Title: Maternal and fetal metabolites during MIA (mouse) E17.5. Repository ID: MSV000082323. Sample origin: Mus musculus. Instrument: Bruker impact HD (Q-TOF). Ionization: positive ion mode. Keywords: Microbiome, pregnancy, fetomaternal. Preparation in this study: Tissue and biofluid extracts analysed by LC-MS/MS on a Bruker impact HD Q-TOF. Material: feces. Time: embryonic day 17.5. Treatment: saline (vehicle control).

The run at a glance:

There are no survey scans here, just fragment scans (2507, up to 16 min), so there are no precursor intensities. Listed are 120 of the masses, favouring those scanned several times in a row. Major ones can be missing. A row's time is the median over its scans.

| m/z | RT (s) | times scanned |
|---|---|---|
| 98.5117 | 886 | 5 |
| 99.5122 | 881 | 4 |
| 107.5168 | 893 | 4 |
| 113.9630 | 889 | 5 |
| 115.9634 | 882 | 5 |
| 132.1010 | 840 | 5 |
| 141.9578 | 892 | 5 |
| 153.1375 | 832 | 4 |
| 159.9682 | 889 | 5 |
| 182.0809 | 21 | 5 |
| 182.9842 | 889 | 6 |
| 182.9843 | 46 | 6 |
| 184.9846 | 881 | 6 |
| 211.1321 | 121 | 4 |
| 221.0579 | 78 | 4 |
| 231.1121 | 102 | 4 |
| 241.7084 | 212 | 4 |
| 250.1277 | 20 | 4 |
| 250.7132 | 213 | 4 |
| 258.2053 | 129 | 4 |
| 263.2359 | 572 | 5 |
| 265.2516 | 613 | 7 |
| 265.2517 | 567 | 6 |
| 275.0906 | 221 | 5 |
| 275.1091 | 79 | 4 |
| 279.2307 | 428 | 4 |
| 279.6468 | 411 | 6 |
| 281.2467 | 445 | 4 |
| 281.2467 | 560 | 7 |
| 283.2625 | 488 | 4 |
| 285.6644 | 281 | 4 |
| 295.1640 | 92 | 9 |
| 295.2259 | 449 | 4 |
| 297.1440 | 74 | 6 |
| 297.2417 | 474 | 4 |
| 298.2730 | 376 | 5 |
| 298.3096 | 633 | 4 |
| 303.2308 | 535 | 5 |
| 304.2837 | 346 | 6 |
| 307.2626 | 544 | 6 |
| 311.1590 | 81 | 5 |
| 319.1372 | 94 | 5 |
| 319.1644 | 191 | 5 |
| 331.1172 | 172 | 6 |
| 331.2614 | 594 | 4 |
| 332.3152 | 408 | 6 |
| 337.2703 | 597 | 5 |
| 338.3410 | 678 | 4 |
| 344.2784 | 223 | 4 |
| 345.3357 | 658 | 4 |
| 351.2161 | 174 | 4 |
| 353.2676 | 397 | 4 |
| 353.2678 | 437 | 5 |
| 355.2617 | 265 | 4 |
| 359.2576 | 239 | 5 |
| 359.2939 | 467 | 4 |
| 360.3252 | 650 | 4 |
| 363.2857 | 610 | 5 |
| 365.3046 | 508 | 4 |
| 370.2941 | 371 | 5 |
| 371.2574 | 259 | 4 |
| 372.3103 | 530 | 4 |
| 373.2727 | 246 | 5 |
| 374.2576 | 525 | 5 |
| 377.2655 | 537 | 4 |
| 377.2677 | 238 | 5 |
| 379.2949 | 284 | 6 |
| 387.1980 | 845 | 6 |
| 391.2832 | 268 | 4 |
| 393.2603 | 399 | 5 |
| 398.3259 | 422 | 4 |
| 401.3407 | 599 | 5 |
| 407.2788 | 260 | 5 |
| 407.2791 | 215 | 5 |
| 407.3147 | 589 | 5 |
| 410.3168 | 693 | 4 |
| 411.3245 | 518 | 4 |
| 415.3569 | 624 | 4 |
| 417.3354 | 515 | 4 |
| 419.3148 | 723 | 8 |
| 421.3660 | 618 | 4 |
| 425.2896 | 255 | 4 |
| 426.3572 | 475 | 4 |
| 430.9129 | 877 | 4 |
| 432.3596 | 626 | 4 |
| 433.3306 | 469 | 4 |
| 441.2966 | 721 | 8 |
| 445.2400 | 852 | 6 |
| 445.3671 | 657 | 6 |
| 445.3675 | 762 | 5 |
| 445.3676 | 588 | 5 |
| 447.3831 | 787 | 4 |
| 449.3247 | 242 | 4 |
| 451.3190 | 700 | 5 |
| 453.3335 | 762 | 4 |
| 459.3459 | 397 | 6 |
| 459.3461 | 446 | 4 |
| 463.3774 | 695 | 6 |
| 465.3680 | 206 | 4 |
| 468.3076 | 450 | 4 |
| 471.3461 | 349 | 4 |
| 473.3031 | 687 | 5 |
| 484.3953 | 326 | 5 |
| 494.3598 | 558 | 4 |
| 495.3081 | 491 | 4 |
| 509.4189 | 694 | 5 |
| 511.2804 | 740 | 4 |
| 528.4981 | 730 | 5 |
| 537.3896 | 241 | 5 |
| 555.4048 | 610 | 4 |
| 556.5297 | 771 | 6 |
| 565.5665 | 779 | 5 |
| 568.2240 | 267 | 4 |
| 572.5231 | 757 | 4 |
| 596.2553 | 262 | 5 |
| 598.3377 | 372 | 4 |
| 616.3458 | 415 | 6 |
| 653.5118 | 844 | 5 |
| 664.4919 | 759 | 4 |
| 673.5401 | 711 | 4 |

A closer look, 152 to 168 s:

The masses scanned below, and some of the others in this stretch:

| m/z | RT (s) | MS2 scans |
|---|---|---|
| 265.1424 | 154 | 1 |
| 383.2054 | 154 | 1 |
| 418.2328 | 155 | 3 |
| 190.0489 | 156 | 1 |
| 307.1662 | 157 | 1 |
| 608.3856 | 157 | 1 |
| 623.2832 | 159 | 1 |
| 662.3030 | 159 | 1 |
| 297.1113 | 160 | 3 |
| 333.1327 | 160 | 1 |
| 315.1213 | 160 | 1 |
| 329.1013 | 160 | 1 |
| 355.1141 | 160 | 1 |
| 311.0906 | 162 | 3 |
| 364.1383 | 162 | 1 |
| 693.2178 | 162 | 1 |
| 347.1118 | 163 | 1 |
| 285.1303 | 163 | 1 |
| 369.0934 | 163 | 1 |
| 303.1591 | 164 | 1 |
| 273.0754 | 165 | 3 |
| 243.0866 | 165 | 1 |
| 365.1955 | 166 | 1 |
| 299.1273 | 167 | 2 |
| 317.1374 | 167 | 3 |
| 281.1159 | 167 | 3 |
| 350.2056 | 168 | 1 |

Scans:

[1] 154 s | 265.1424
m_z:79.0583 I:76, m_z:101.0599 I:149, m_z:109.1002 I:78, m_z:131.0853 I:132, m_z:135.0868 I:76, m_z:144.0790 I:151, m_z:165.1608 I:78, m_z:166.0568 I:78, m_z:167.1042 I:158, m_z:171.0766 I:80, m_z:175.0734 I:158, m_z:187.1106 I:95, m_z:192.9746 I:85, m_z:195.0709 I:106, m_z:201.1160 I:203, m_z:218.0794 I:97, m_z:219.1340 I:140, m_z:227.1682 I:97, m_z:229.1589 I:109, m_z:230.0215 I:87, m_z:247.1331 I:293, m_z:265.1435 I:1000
Ion formula C15H21O4+; adduct and structure open.

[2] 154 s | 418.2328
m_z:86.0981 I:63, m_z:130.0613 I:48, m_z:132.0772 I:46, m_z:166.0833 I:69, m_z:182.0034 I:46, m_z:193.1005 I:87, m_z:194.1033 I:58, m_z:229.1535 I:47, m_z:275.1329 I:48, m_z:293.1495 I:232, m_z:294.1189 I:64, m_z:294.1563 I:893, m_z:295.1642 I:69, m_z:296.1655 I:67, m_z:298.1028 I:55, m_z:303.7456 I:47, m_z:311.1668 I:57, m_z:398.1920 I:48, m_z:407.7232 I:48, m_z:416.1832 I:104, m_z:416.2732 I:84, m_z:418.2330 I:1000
Tentative composition C23H28N7O+. A better scan would help confirm this. (p = 0.57).
Peaks: 418.2330 C23H28N7O+ precursor; 295.1642 C16H19N6+; 294.1563 C16H18N6+•; 293.1495 C16H17N6+; 194.1033 C8H12N5O+; 193.1005 C15H13+
Candidates for C23H27N7O [M+H]+, with the chance of each: O=C1NCC2(CCCC2)n2c1cc1cnc(Nc3ccc(N4CCCCC4)cn3)nc12 0.11; none of these 0.89

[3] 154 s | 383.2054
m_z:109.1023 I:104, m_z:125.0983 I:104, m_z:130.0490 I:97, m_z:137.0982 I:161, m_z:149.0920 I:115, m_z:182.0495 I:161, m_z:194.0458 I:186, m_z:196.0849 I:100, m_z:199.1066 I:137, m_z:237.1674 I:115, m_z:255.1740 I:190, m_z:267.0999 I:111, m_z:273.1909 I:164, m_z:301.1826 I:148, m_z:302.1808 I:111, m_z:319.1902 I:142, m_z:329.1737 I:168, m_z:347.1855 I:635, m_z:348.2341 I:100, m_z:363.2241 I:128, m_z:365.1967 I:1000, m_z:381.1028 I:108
Tentative composition C20H31O7+.

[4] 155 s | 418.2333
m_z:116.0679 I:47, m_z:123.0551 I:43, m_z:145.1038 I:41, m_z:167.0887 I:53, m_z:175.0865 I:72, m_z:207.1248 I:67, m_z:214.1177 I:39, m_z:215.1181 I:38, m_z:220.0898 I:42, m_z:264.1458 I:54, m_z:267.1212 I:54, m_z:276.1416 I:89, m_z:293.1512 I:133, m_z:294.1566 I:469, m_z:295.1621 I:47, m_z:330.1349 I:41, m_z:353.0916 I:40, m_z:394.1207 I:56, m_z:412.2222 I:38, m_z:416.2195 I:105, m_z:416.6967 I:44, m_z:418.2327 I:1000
Tentative composition C23H28N7O+. (p = 0.60).
Peaks: 418.2327 C23H28N7O+ precursor; 330.1349 C19H16N5O+ (loss of C4H12N2); 294.1566 C16H18N6+•; 267.1212 C13H13N7+•; 215.1181 C13H15N2O+; 175.0865 C10H11N2O+; 123.0551 C6H7N2O+

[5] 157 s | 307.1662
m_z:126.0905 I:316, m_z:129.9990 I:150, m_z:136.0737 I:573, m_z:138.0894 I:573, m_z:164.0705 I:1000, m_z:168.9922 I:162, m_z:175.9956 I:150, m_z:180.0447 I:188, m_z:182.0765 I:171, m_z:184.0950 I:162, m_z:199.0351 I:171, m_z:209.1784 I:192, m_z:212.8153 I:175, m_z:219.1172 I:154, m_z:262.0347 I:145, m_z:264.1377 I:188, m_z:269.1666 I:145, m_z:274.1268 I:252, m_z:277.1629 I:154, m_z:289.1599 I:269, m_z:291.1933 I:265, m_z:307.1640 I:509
Tentative composition C16H23N2O4+. A better scan would help confirm this.

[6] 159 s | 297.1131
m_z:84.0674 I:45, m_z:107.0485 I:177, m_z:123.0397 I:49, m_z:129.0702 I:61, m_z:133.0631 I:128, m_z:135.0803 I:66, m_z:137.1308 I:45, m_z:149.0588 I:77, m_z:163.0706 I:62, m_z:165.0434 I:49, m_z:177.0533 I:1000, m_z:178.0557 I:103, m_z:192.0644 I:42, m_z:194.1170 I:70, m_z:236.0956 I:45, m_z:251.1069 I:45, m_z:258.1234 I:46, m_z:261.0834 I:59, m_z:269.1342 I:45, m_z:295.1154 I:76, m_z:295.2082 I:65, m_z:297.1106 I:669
Tentative composition C18H17O4+. A better scan would help confirm this. (p = 0.82).
Peaks: 297.1106 C18H17O4+ precursor; 251.1069 C17H15O2+ (loss of CH2O2); 177.0533 C10H9O3+; 149.0588 C9H9O2+; 135.0803 C9H11O+; 129.0702 C10H9+; 107.0485 C7H7O+

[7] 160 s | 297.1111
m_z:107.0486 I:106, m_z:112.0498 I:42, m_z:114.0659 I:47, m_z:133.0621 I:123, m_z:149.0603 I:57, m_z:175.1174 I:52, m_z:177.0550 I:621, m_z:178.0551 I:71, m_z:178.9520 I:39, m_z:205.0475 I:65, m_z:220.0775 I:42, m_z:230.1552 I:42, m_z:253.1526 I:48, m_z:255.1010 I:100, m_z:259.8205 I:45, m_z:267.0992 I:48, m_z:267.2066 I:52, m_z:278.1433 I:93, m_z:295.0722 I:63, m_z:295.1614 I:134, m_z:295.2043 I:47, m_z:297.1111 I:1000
Tentative composition C18H17O4+.

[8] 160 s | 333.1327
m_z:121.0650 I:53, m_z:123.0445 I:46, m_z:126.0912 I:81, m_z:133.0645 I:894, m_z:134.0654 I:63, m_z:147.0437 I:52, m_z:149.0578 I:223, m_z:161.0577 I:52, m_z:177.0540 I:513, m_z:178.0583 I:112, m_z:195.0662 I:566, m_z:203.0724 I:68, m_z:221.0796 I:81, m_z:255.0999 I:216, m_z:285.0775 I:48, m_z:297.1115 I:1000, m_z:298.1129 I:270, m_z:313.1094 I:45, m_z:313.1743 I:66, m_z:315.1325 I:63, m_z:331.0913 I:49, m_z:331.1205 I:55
C18H21O6+; most likely C18H20O6 as [M+H]+. No structure assigned. (p = 0.76).
Peaks: 297.1115 C18H17O4+ (loss of 2 H2O); 255.0999 C16H15O3+ (loss of C2H6O3); 221.0796 C12H13O4+; 177.0540 C10H9O3+; 147.0437 C9H7O2+; 133.0645 C9H9O+; 123.0445 C7H7O2+; 121.0650 C8H9O+

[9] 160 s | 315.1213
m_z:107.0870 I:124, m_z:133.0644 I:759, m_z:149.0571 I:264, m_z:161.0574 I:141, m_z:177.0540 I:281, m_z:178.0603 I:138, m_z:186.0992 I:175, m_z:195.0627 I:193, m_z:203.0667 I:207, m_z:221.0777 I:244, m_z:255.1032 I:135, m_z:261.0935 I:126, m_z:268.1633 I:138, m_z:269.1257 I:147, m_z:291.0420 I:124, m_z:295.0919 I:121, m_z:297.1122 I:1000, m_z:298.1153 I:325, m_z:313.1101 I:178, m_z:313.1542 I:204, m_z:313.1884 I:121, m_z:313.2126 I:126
Comes out with scan 8, and together they fit one molecule, C18H20O6, as [M+H]+ there and [M+H-H2O]+ here. That would make the ion C18H19O5+.

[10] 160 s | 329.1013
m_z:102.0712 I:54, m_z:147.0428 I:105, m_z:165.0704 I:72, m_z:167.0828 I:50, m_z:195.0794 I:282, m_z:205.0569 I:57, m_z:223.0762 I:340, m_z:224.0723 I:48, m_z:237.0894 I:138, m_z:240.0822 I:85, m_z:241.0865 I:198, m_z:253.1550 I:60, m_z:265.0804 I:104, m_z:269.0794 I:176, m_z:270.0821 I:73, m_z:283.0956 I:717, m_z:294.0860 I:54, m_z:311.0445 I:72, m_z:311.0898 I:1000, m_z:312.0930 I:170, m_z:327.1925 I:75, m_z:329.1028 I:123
Ion formula C18H17O6+; adduct and structure open. (p = 1.00).
Peaks: 329.1028 C18H17O6+ precursor; 311.0898 C18H15O5+ (loss of H2O); 283.0956 C17H15O4+ (loss of CH2O2); 269.0794 C16H13O4+ (loss of C2H4O2); 237.0894 C16H13O2+ (loss of C2H4O4); 195.0794 C14H11O+; 147.0428 C9H7O2+
Candidates for C18H16O6 [M+H]+, with the chance of each: Frenolicin B, CCCC1OC2CC(=O)OC2C2=C1C(=O)c1c(O)cccc1C2=O 0.24; none of these 0.76

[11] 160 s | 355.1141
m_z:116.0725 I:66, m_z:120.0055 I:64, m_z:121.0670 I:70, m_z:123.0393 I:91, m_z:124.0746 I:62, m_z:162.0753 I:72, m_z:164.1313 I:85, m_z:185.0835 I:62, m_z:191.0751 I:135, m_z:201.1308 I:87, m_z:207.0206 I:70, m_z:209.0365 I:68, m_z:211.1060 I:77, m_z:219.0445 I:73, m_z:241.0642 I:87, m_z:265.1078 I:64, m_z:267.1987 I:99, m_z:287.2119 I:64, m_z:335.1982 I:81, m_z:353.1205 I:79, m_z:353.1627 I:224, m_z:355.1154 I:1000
Comes out with scan 8, and the two masses fit one molecule, C18H20O6, as [M+H]+ there and [M+Na]+ here. That would make the ion C18H20NaO6+.

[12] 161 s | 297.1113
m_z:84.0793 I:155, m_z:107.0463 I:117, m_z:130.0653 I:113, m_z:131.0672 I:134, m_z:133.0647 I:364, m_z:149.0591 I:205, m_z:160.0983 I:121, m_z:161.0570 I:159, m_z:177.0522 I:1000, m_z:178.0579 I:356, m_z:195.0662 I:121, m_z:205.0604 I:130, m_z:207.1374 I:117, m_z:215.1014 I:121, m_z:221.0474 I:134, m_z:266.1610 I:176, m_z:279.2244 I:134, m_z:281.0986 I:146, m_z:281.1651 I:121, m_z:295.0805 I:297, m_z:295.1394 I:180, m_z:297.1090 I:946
Comes out with scan 8, and together they fit one molecule, C18H20O6, as [M+H]+ there and [M+H-2H2O]+ here. From this scan alone: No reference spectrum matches. Formula: undetermined. Low-mass fragments fit 130.0653 C9H8N+.

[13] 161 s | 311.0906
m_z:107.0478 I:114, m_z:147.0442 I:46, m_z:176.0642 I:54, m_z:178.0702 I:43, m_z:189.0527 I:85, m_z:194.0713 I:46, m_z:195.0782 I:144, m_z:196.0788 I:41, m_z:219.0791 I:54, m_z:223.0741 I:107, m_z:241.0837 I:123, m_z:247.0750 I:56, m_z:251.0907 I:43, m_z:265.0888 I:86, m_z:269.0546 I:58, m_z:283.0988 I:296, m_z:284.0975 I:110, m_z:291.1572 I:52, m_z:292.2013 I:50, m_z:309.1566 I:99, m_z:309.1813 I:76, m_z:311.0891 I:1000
Ion formula C18H15O5+; adduct and structure open.

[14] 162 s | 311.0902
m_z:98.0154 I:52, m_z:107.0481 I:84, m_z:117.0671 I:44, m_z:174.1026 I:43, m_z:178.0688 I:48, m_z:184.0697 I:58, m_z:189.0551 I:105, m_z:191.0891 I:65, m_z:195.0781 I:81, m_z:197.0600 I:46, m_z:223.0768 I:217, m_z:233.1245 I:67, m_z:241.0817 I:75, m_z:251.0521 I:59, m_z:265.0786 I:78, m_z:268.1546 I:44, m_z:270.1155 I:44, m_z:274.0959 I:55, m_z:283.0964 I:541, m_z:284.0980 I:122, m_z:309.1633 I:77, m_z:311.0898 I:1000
Tentative composition C18H15O5+.

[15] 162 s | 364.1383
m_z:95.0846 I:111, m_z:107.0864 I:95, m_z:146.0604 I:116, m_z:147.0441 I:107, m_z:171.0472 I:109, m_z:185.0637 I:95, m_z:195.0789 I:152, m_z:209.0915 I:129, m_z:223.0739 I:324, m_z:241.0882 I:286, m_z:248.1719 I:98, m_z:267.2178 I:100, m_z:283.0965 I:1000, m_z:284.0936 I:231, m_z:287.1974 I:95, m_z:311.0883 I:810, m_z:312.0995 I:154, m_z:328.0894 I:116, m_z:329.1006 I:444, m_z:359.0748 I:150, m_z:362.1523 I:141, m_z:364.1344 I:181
Tentative composition C18H22NO7+. (p = 0.85).
Peaks: 364.1344 C18H22NO7+ precursor; 329.1006 C18H17O6+ (loss of H2O + NH3); 312.0995 C18H16O5+•; 283.0965 C17H15O4+; 223.0739 C15H11O2+; 195.0789 C14H11O+; 147.0441 C9H7O2+; 95.0846 C7H11+

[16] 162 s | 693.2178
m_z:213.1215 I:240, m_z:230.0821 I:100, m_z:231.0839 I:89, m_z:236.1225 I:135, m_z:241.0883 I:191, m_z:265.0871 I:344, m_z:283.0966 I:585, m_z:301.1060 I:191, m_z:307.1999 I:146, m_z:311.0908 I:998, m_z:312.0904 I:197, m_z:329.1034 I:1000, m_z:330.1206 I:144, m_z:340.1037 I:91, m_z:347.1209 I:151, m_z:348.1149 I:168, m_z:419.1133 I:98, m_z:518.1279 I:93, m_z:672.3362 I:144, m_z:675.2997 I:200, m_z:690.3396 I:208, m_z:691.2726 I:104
Tentative composition C36H37O14+. This ion alone may not settle the call.

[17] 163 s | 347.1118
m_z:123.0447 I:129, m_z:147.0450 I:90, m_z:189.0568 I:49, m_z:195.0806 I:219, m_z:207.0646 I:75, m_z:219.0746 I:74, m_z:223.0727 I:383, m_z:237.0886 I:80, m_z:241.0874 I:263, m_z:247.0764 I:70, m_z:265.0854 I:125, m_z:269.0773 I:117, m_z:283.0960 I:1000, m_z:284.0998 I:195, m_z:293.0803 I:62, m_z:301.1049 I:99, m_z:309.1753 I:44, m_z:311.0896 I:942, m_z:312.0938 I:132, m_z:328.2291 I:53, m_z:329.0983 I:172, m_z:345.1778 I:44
Tentative composition C18H19O7+. This ion alone may not settle the call. (p = 0.84).
Peaks: 311.0896 C18H15O5+ (loss of 2 H2O); 301.1049 C17H17O5+ (loss of CH2O2); 293.0803 C18H13O4+ (loss of 3 H2O); 283.0960 C17H15O4+ (loss of CH2O2 + H2O); 265.0854 C17H13O3+; 207.0646 C11H11O4+; 195.0806 C14H11O+

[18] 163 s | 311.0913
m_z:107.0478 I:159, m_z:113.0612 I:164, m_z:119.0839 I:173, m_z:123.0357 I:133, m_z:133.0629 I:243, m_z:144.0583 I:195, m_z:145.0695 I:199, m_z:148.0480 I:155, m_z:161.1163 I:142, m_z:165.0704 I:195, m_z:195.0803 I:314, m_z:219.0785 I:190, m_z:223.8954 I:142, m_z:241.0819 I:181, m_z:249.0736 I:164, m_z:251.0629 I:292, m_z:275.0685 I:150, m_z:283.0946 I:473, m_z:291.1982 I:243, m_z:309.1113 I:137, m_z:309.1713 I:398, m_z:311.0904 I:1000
Tentative composition C18H15O5+.

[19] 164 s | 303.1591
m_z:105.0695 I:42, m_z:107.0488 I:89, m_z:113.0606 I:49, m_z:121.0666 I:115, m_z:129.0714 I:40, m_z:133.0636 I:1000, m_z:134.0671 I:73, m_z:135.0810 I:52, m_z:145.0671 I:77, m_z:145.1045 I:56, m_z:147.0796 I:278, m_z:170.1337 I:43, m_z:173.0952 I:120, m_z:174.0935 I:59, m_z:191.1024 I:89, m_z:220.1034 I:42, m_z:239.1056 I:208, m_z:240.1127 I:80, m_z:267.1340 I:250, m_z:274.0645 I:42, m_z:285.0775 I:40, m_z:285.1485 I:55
Tentatively Enterodiol, OCC(Cc1cccc(O)c1)C(CO)Cc1cccc(O)c1 (C18H22O4, [M+H]+). (p = 0.51).
Peaks: 285.1485 C18H21O3+ (loss of H2O); 239.1056 C16H15O2+; 173.0952 C12H13O+; 147.0796 C10H11O+; 133.0636 C9H9O+; 107.0488 C7H7O+; 105.0695 C8H9+
Candidates for C18H22O4 [M+H]+, with the chance of each: Enterodiol, OCC(Cc1cccc(O)c1)C(CO)Cc1cccc(O)c1 0.51; none of these 0.49

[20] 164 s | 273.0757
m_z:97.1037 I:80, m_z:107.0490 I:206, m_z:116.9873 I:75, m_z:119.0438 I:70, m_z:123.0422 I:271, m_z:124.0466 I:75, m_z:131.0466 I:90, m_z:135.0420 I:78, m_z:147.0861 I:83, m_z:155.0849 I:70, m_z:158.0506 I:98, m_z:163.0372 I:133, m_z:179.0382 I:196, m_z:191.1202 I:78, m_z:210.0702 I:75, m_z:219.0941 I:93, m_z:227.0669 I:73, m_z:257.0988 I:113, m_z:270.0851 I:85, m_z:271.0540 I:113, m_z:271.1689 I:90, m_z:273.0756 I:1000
Tentative composition C15H13O5+.

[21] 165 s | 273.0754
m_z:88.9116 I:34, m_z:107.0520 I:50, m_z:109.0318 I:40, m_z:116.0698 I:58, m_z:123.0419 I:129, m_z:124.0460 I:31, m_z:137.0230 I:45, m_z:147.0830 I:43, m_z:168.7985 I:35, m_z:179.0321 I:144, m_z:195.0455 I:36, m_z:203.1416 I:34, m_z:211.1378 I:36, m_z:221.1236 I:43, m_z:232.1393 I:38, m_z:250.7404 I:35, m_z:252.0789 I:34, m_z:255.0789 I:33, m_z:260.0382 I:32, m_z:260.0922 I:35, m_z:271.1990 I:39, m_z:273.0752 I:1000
Tentative composition C15H13O5+.

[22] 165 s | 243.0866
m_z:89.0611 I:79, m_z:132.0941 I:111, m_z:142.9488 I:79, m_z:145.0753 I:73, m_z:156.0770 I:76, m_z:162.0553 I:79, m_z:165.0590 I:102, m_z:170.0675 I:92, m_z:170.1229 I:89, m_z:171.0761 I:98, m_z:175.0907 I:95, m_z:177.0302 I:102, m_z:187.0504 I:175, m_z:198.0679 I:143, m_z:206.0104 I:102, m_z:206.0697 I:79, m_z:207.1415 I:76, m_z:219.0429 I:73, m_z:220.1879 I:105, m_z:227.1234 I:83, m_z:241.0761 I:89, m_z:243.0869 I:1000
Tentative composition C12H11N4O2+. A better scan would help confirm this.

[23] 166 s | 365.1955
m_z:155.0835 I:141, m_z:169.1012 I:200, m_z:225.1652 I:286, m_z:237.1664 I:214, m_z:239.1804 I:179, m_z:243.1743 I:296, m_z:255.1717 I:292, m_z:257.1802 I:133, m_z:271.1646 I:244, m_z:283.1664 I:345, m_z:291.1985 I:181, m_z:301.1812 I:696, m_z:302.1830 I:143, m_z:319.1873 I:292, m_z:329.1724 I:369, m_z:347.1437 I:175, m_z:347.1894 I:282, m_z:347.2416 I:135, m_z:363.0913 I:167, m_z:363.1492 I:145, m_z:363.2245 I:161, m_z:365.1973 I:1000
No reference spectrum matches. Formula: undetermined. Low-mass fragments fit 169.1012 C13H13+.

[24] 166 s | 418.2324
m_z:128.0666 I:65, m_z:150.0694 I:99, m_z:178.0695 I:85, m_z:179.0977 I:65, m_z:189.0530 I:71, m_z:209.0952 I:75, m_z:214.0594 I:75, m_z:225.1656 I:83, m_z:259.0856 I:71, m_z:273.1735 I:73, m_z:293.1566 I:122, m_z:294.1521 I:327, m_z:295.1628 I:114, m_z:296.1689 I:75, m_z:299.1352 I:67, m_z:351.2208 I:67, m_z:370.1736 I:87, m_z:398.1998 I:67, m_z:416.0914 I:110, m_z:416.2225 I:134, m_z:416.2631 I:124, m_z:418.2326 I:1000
Tentative composition C23H28N7O+. A better scan would help confirm this.

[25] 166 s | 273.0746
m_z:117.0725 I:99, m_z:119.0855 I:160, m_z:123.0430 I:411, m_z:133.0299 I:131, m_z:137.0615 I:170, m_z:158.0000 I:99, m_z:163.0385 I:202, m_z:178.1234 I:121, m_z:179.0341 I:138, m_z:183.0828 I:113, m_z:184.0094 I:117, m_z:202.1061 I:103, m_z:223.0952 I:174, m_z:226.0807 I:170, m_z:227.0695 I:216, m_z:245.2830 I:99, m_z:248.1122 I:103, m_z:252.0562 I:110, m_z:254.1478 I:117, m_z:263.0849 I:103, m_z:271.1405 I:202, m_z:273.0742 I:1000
Ion formula C15H13O5+; adduct and structure open.

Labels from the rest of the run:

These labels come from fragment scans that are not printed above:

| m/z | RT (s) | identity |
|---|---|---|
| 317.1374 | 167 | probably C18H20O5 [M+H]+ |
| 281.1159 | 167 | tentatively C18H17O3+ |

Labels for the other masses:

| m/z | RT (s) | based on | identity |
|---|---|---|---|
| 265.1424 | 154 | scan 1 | probably C15H21O4+ |
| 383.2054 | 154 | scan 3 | tentatively C20H31O7+ |
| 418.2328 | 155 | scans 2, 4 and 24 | tentatively C23H28N7O+ |
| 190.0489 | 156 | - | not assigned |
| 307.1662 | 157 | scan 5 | tentatively C16H23N2O4+ |
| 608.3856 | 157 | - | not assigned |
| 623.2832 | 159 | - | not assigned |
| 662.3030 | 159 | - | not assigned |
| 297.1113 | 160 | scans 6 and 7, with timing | probably [M+H-2H2O]+ of the molecule that gives 333.1327 (C18H20O6) |
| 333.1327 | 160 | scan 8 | probably C18H20O6 [M+H]+ |
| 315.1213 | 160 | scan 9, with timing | probably [M+H-H2O]+ of the molecule that gives 333.1327 (C18H20O6) |
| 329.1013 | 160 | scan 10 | C18H17O6+ |
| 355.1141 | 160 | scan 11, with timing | probably [M+Na]+ of the molecule that gives 333.1327 (C18H20O6) |
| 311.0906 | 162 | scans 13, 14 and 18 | probably C18H15O5+ |
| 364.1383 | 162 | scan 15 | tentatively C18H22NO7+ |
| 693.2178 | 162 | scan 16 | tentatively C36H37O14+ |
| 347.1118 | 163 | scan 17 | tentatively C18H19O7+ |
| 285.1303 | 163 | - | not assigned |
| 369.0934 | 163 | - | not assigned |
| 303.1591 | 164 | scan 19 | tentatively Enterodiol, C18H22O4 [M+H]+ |
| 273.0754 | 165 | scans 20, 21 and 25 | tentatively C15H13O5+ |
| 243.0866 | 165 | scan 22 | tentatively C12H11N4O2+ |
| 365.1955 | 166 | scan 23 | not assigned |
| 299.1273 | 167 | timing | probably [M+H-H2O]+ of the molecule that gives 317.1374 (C18H20O5) |
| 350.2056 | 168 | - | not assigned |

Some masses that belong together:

- At 160 s, 4 masses probably come from one molecule, C18H20O6: 333.1327 [M+H]+, 355.1141 [M+Na]+, 315.1213 [M+H-H2O]+ and 297.1113 [M+H-2H2O]+.
- At 167 s, 2 masses probably come from one molecule, C18H20O5: 317.1374 [M+H]+ and 299.1273 [M+H-H2O]+.